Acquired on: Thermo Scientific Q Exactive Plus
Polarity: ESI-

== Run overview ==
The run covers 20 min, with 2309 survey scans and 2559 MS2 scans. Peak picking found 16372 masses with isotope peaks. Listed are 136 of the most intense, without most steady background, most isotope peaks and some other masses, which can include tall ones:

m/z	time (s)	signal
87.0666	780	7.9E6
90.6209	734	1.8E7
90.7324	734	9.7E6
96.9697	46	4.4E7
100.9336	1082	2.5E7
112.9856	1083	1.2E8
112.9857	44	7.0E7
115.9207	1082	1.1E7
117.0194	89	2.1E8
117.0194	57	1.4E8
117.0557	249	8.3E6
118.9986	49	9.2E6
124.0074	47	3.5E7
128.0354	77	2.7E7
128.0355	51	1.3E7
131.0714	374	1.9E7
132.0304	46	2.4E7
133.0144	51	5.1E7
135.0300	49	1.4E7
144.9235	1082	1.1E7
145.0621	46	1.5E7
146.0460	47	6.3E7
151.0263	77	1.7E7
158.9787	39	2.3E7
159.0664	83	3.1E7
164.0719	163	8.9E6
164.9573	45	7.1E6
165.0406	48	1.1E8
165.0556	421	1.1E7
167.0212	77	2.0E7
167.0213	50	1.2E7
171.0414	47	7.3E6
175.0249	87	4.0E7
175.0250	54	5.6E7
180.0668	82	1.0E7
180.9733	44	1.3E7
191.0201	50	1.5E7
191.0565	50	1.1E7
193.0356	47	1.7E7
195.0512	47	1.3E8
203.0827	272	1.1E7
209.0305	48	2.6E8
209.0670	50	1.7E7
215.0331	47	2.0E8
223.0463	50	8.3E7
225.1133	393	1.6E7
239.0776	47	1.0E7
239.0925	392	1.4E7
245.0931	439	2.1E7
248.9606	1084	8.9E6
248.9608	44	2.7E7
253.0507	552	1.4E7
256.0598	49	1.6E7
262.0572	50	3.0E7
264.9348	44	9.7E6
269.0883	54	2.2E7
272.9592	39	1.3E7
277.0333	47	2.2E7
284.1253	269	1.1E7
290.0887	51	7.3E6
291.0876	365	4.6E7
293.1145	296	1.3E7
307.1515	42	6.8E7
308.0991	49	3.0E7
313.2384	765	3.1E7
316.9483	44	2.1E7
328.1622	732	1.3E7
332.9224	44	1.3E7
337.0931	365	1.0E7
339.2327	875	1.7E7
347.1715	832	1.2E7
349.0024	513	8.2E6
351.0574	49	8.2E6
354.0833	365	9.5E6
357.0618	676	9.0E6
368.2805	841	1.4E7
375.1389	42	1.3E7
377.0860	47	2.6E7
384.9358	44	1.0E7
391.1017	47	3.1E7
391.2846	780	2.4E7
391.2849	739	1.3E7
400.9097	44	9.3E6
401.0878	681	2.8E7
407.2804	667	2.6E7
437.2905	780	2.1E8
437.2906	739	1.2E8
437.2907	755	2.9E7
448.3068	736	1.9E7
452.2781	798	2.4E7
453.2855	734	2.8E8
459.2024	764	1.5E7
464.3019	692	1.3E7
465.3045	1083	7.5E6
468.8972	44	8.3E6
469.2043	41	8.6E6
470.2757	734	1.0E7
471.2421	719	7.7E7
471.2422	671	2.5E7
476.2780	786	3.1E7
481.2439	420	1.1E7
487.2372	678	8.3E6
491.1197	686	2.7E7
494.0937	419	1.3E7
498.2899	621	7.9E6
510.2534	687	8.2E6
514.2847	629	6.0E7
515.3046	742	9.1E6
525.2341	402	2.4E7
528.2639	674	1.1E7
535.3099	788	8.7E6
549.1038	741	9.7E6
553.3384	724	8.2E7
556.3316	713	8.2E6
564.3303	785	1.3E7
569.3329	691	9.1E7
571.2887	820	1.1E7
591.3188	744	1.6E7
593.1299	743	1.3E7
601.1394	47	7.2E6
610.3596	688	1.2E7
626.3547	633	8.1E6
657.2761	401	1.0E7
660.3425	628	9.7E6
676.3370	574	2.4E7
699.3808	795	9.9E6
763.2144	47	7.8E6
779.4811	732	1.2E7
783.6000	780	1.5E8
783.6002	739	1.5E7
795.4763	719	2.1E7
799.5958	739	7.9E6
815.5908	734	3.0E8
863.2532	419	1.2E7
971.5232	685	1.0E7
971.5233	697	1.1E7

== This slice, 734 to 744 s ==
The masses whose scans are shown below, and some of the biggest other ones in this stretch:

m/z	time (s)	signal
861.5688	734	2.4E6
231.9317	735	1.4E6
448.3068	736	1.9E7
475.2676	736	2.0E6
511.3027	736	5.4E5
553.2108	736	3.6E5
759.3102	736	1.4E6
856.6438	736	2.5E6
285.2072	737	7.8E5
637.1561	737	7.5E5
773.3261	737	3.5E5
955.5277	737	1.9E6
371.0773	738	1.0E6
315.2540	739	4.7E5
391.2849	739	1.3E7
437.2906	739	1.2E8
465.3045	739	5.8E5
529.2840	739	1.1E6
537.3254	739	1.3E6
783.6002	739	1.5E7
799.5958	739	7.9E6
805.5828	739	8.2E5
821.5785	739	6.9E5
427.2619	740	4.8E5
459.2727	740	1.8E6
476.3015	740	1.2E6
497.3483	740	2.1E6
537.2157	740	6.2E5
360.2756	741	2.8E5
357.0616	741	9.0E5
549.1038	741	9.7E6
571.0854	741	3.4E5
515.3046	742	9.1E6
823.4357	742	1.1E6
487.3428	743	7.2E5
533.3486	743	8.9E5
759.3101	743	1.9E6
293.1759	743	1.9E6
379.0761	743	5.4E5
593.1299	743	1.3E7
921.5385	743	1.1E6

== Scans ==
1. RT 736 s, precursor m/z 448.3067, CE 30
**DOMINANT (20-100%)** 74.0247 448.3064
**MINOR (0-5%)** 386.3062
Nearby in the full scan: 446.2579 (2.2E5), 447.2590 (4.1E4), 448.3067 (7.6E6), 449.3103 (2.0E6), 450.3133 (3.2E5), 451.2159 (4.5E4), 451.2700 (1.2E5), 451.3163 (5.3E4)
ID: [M-H]- of C26H43NO5; probably Glycoursodeoxycholic acid, CC(CCC(=O)NCC(=O)O)C1CCC2C3C(O)CC4CC(O)CCC4(C)C3CCC12C or a near isomer. Likely class: Steroids and steroid derivatives.
Fragment ions: 74.0247 C2H4NO2-; 386.3062 C25H40NO2- loss of CH2O3; 448.3064 C26H42NO5- precursor

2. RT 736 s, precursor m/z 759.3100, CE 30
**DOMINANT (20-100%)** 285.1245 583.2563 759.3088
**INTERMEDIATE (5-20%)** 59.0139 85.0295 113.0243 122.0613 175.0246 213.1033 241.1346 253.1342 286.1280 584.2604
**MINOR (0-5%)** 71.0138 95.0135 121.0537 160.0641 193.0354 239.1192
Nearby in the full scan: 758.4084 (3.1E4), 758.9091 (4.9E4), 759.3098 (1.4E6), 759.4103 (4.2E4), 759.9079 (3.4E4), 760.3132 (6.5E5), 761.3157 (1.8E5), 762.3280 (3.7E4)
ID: Candidate ion formulas, none certain: C36H47N4O14-, score 0.29.

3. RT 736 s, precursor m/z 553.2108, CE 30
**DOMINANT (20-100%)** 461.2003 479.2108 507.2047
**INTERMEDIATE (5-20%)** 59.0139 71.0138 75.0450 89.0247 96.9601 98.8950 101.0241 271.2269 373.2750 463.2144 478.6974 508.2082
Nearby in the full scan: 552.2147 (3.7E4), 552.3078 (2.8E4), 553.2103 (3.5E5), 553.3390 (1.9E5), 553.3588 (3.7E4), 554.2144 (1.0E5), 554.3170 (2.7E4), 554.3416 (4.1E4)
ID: Candidate ion formulas, none certain: C27H37O10S-, score 0.41. Mass differences fit CH2O2 to 507.2047, C2H2O3 to 479.2108.

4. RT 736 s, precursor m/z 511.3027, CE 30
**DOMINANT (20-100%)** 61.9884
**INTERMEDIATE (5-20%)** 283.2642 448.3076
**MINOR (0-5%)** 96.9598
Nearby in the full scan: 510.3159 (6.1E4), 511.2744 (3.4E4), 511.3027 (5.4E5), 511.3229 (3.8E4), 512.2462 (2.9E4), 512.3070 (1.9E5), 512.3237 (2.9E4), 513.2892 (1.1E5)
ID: Appears at about the same time as scan 1, and together they fit one molecule, C26H43NO5, as [M-H]- there and [M+NO3]- here. From this scan alone: Candidate ion formulas, none certain: C26H43N2O8-, score 0.72.

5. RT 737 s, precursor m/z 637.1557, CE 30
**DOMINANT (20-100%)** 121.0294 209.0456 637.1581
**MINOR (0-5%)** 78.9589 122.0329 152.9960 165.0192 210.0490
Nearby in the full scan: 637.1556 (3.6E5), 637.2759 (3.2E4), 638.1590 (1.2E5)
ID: Tentatively O=C(OCCO)c1ccc(C(=O)OCCOC(=O)c2ccc(C(=O)OCCOC(=O)c3ccc(C(=O)OCCO)cc3)cc2)cc1 (C32H30O14, [M-H]-).
Fragment ions: 121.0294 C7H5O2-; 165.0192 C8H5O4-; 209.0456 C10H9O5-; 637.1581 C32H29O14- precursor
Structure candidates for C32H30O14 [M-H]-, most likely first: 68% O=C(OCCO)c1ccc(C(=O)OCCOC(=O)c2ccc(C(=O)OCCOC(=O)c3ccc(C(=O)OCCO)cc3)cc2)cc1; 5% O=C(OCCO)c1cccc(C(=O)OCCOC(=O)c2ccc(C(=O)OCCOC(=O)c3cccc(C(=O)OCCO)c3)cc2)c1; 27% other

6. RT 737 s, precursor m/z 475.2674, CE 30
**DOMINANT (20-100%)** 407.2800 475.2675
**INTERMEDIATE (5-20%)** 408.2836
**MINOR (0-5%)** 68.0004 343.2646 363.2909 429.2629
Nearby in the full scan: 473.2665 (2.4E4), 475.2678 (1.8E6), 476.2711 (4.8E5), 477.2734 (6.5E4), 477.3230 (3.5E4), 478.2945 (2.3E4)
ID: Composition C25H40NaO7-; not identified further. This ion alone may not settle the call.
Fragment ions: 407.2800 C24H39O5- loss of CHNaO2; 475.2675 C25H40NaO7- precursor

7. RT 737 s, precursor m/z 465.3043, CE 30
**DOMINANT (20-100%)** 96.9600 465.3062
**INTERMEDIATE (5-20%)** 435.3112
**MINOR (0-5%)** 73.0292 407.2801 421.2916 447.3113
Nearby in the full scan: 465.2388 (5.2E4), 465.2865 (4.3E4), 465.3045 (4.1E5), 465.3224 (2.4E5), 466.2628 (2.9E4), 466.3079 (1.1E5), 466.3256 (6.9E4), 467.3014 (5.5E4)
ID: [M-H]- of C27H46O4S; a weak lead is cholesterol sulfate, CC(C)CCCC(C)C1CCC2C3CC=C4CC(OS(=O)(=O)O)CCC4(C)C3CCC12C or something close to it. Likely class: Steroids and steroid derivatives. This scan alone may not settle the call.
Fragment ions: 96.9600 HO4S-; 465.3062 C27H45O4S- precursor
Structure candidates for C27H46O4S [M-H]-, most likely first: 25% cholesterol sulfate, CC(C)CCCC(C)C1CCC2C3CC=C4CC(OS(=O)(=O)O)CCC4(C)C3CCC12C; 4% CC(CCC(C)(C)C)C1CCC2C3CC=C4CC(OS(=O)(=O)O)CCC4(C)C3CCC12C; 71% other

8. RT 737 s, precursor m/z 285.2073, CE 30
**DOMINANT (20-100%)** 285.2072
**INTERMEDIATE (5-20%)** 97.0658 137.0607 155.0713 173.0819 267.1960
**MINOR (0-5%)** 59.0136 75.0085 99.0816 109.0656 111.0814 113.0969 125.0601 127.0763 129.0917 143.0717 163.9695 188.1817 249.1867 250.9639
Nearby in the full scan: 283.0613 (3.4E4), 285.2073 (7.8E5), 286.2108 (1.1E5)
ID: C16H29O4-; most likely C16H30O4 as [M-H]-. No structure assigned. Likely class: Fatty Acyls.
Fragment ions: 59.0136 C2H3O2-; 75.0085 C2H3O3-; 97.0658 C6H9O-; 99.0816 C6H11O-; 109.0656 C7H9O-; 111.0814 C7H11O-; 127.0763 C7H11O2-; 129.0917 C7H13O2-; 137.0607 C8H9O2-; 143.0717 C7H11O3-; 155.0713 C8H11O3-; 173.0819 C8H13O4-; 249.1867 C16H25O2- loss of 2 H2O; 267.1960 C16H27O3- loss of H2O; 285.2072 C16H29O4- precursor

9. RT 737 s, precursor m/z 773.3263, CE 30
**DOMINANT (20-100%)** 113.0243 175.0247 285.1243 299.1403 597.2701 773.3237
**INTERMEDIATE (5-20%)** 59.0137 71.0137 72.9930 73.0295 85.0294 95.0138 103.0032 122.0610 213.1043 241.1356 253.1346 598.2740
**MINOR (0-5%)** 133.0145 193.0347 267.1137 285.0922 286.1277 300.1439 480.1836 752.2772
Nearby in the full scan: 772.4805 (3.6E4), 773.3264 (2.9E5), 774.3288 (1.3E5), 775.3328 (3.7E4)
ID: Not annotated.

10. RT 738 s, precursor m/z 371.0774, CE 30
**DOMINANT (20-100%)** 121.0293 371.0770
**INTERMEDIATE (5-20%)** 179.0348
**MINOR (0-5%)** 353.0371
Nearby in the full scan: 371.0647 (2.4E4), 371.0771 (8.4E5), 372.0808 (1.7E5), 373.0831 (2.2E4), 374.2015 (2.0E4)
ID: C19H15O8-; most likely C19H16O8 as [M-H]-. No structure assigned.
Fragment ions: 121.0293 C7H5O2-; 179.0348 C9H7O4-; 371.0770 C19H15O8- precursor

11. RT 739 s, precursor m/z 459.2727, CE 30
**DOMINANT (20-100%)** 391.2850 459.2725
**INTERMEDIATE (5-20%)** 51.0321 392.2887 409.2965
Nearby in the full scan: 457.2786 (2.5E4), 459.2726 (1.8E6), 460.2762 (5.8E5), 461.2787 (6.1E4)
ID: Composition C25H40NaO6-; not identified further. This ion alone may not settle the call.
Fragment ions: 391.2850 C24H39O4- loss of CHNaO2; 459.2725 C25H40NaO6- precursor

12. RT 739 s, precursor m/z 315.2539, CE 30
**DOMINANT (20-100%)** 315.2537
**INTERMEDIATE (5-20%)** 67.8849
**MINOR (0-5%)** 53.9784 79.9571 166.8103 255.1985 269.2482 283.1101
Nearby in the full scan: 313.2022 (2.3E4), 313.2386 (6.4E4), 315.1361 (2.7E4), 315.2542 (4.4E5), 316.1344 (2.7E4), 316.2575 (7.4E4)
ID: Tentative composition C18H35O4-. This scan alone may not settle the call.

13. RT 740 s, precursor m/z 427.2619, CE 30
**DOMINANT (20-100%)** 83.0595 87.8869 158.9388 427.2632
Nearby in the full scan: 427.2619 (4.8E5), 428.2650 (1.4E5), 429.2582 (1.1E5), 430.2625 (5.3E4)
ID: Tentative composition C24H40ClO4-. This ion alone may not settle the call.

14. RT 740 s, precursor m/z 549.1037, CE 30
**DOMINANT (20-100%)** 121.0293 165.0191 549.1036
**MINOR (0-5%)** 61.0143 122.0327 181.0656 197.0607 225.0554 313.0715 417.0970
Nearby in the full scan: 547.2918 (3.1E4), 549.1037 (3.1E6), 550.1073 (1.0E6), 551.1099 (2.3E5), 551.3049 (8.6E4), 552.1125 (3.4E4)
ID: [M-H]- of C28H22O12; a weak lead is O=C(O)c1ccc(C(=O)OCCOC(=O)c2ccc(C(=O)OCCOC(=O)c3ccc(C(=O)O)cc3)cc2)cc1 or something close to it.
Fragment ions: 121.0293 C7H5O2-; 165.0191 C8H5O4-; 549.1036 C28H21O12- precursor
Structure candidates for C28H22O12 [M-H]-, most likely first: 38% O=C(O)c1ccc(C(=O)OCCOC(=O)c2ccc(C(=O)OCCOC(=O)c3ccc(C(=O)O)cc3)cc2)cc1; 62% other

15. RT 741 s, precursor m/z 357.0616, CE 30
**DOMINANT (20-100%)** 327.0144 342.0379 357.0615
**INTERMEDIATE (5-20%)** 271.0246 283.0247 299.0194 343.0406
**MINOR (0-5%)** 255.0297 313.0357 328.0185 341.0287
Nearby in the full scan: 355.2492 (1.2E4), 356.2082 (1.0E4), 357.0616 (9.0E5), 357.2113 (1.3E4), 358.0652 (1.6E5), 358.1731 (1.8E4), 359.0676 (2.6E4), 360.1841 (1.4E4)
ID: Composition C18H13O8-; not identified further.
Fragment ions: 342.0379 C17H10O8-•; 357.0615 C18H13O8- precursor

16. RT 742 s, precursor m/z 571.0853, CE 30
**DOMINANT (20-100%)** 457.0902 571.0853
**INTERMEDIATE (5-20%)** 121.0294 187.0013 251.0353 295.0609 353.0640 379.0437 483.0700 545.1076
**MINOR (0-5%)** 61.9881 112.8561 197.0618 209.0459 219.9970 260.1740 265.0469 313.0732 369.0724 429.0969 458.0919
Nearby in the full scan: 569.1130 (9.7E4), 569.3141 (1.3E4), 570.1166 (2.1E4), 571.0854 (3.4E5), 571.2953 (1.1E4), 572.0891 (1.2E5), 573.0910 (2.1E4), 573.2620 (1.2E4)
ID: Elutes with scan 14, and the two masses fit one molecule, C28H22O12, as [M-H]- there and [M+Na-2H]- here. So this ion is probably C28H20NaO12-.
Fragment ions: 121.0294 C7H5O2-; 209.0459 C10H9O5-; 295.0609 C17H11O5-; 353.0640 C17H14NaO7-; 379.0437 C18H12NaO8-; 429.0969 C25H17O7-; 457.0902 C24H18NaO8-; 483.0700 C25H16NaO9- loss of C3H4O3; 571.0853 C28H20NaO12- precursor

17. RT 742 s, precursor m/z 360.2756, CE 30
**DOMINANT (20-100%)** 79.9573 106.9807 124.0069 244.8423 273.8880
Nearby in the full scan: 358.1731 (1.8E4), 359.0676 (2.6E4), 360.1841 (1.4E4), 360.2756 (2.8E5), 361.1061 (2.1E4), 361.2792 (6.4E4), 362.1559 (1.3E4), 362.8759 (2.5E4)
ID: Tentative composition C19H38NO5-. This scan alone may not settle the call.

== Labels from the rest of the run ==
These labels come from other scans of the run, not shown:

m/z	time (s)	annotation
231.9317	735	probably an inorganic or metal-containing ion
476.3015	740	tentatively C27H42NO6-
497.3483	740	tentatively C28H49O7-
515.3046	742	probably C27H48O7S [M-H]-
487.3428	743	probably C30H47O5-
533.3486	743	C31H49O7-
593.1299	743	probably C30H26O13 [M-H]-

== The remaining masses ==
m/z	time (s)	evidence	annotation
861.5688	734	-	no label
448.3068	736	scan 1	likely Glycoursodeoxycholic acid or an isomer, C26H43NO5 [M-H]-
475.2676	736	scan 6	probably C25H40NaO7-
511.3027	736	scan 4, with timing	probably [M+NO3]- of the molecule that gives 448.3068 (likely Glycoursodeoxycholic acid or an isomer)
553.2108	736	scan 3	no label
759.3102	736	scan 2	no label
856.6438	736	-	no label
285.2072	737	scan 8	probably C16H30O4 [M-H]-
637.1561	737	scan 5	tentatively O=C(OCCO)c1ccc(C(=O)OCCOC(=O)c2ccc(C(=O)OCCOC(=O)c3ccc(C(=O)OCCO)cc3)cc2)cc1, C32H30O14 [M-H]-, usually a lab contaminant
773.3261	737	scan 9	no label
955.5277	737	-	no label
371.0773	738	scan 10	probably C19H16O8 [M-H]-
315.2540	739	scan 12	tentatively C18H35O4-
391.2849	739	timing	probably [M-H]- of the molecule that gives 427.2619 (tentatively C24H40O4)
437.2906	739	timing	probably [M+HCOO]- of the molecule that gives 427.2619 (tentatively C24H40O4)
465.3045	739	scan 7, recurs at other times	tentatively cholesterol sulfate or an isomer, C27H46O4S [M-H]- (perhaps background, or a peak's tail)
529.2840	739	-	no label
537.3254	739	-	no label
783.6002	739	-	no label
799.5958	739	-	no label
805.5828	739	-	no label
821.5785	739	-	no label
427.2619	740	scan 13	tentatively C24H40ClO4-, which with 391.2849, 437.2906 and 459.2727 fits [M+Cl]- of C24H40O4
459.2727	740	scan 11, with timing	probably [M-H+HCOONa]- of the molecule that gives 427.2619 (tentatively C24H40O4)
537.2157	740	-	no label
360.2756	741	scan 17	tentatively C19H38NO5-
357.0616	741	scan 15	C18H13O8-
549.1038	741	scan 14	tentatively O=C(O)c1ccc(C(=O)OCCOC(=O)c2ccc(C(=O)OCCOC(=O)c3ccc(C(=O)O)cc3)cc2)cc1 or an isomer, C28H22O12 [M-H]-, usually a lab contaminant
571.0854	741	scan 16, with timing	probably [M+Na-2H]- of the molecule that gives 549.1038 (C28H22O12), usually a lab contaminant
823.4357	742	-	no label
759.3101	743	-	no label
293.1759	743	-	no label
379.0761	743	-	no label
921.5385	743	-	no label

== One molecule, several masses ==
- At 736 s, 2 masses probably come from one molecule, likely Glycoursodeoxycholic acid or an isomer (C26H43NO5): 448.3068 [M-H]- and 511.3027 [M+NO3]-.
- At 740 s, 4 masses probably come from one molecule, C24H40O4: 427.2619 [M+Cl]-, 391.2849 [M-H]-, 437.2906 [M+HCOO]- and 459.2727 [M-H+HCOONa]-.
- At 741 s, 2 masses probably come from one molecule, tentatively O=C(O)c1ccc(C(=O)OCCOC(=O)c2ccc(C(=O)OCCOC(=O)c3ccc(C(=O)O)cc3)cc2)cc1 or an isomer (C28H22O12), usually a lab contaminant: 549.1038 [M-H]- and 571.0854 [M+Na-2H]-.